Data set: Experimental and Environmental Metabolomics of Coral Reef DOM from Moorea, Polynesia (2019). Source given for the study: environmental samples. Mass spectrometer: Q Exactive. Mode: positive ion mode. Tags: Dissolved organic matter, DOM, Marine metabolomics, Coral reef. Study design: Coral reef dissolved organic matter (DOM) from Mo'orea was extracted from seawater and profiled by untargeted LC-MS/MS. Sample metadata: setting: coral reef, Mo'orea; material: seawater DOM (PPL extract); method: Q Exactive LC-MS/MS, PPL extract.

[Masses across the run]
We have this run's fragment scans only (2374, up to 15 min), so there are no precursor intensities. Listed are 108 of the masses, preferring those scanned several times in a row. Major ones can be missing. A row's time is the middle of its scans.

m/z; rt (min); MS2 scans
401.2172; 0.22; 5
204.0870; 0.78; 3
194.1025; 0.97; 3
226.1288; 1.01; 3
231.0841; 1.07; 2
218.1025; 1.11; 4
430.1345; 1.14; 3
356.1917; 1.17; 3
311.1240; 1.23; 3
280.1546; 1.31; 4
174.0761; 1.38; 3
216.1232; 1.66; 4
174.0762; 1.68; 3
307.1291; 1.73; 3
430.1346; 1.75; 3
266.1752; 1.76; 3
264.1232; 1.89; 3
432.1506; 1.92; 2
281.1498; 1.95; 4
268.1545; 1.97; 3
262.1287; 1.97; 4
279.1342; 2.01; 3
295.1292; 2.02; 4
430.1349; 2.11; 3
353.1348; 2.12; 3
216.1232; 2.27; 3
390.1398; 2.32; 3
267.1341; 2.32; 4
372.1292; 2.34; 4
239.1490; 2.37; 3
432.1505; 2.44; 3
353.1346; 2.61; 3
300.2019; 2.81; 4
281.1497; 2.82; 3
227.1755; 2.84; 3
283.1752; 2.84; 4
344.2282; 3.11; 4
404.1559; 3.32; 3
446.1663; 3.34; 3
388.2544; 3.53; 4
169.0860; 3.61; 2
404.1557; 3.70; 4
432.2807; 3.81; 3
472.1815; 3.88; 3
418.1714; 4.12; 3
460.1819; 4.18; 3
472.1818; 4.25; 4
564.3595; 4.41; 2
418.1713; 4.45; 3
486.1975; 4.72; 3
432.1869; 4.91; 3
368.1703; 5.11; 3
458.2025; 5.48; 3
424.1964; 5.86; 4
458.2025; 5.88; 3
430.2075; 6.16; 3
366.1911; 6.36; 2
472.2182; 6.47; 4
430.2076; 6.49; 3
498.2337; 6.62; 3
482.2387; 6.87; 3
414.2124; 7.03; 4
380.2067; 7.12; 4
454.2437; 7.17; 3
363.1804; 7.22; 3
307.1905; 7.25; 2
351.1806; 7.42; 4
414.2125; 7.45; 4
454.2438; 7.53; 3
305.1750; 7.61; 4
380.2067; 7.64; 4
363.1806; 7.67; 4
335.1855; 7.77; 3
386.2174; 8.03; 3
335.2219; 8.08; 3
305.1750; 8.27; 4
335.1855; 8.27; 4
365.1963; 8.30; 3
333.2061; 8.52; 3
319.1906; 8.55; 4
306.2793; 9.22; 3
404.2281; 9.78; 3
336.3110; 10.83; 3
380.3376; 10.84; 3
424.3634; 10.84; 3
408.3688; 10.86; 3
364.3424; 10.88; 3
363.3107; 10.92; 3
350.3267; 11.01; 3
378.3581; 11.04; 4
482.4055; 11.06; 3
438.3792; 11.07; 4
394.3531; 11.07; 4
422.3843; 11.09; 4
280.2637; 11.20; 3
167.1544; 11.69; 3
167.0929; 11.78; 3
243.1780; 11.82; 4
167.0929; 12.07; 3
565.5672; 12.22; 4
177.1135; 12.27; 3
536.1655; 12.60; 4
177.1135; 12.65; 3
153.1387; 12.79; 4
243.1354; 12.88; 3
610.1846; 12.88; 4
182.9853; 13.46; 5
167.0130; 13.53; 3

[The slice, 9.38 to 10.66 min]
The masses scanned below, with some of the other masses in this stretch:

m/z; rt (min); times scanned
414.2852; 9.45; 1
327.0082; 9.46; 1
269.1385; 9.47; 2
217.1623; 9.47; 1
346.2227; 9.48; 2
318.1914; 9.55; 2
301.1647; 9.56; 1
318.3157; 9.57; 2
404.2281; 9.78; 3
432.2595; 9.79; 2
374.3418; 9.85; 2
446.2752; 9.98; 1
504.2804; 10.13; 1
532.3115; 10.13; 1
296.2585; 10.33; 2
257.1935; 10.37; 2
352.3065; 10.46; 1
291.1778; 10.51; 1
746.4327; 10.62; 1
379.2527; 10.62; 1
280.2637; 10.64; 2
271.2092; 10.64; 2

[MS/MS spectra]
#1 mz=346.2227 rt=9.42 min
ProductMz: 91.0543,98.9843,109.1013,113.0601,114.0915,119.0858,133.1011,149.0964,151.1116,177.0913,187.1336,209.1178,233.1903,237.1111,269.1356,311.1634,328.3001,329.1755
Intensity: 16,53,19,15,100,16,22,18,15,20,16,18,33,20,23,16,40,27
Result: Tentative composition C17H32NO6+.

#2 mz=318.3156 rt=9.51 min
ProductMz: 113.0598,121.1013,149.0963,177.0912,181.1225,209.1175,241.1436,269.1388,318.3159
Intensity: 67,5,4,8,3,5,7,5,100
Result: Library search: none. No formula scored well. Low-mass fragments fit 121.1013 C9H13+, 113.0598 C6H9O2+.

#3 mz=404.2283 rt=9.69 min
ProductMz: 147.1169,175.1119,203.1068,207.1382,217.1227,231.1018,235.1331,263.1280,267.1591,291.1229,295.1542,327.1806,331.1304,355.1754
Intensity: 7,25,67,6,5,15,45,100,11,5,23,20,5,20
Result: Likely formula C19H30O8 ([M+NH4]+, ion C19H34NO8+).

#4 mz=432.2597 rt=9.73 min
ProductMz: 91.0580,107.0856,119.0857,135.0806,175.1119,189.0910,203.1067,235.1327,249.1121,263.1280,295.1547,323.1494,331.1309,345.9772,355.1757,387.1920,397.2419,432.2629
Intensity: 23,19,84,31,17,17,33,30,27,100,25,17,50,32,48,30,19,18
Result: Tentative composition C21H38NO8+.

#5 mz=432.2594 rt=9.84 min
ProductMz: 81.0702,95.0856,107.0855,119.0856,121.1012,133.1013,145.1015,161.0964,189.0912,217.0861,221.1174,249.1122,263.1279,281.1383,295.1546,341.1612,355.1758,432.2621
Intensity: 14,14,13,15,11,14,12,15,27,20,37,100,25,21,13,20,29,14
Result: Likely formula C21H34O8 ([M+NH4]+, ion C21H38NO8+). A better scan would help confirm this.

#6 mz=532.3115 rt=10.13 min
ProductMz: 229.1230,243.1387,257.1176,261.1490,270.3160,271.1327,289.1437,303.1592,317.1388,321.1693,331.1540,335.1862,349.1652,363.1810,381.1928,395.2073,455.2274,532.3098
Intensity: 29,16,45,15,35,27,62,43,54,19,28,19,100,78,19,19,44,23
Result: Tentative composition C26H46NO10+. A better scan would help confirm this. Some main peaks are unassigned, so the spectrum may be mixed.

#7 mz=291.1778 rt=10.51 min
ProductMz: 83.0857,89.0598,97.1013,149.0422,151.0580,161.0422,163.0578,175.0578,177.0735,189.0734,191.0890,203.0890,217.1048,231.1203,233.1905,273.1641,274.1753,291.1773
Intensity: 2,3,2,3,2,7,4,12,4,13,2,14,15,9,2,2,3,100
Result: Tentative composition C18H27OS+.

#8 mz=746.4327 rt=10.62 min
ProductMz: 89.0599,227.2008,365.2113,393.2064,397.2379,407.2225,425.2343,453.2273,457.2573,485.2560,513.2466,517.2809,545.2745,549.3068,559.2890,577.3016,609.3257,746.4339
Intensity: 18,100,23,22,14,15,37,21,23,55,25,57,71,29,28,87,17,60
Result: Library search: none. No formula scored well. Low-mass fragments fit 89.0599 C4H9O2+. Often a marker: 89.0599 (polyethylene glycol unit); isomers are possible.

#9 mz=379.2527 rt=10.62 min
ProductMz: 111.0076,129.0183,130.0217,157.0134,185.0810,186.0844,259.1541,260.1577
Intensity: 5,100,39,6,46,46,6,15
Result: Tentatively Tributyl citrate, CCCCOC(=O)CC(O)(CC(=O)OCCCC)C(=O)OCCCC (C18H32O7, [M+NH4]+). Class: Carboxylic acids and derivatives. The selected precursor is its M+1 isotope peak.

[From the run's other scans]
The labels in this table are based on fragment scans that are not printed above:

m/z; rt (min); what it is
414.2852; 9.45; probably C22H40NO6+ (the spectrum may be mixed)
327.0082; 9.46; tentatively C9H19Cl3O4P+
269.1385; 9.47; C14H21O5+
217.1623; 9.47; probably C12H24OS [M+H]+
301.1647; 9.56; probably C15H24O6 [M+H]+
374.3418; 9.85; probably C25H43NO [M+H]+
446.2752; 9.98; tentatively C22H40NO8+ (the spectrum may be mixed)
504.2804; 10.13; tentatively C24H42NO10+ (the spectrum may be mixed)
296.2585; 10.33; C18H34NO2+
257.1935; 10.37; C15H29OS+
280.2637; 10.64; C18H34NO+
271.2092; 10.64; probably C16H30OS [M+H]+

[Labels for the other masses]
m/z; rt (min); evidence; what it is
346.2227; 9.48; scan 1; tentatively C17H32NO6+
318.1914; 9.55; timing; probably [M+NH4]+ of the molecule that gives 301.1647 (C15H24O6)
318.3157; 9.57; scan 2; unassigned
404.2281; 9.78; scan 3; probably C19H30O8 [M+NH4]+
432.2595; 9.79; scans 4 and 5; probably C21H34O8 [M+NH4]+
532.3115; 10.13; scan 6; tentatively C26H46NO10+ (the spectrum may be mixed)
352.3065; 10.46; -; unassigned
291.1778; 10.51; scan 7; tentatively C18H27OS+
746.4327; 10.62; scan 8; unassigned
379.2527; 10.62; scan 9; perhaps an isotope peak of C18H36NO7+

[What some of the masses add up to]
- At 9.56 min, 2 masses probably come from one molecule, C15H24O6: 301.1647 [M+H]+ and 318.1914 [M+NH4]+.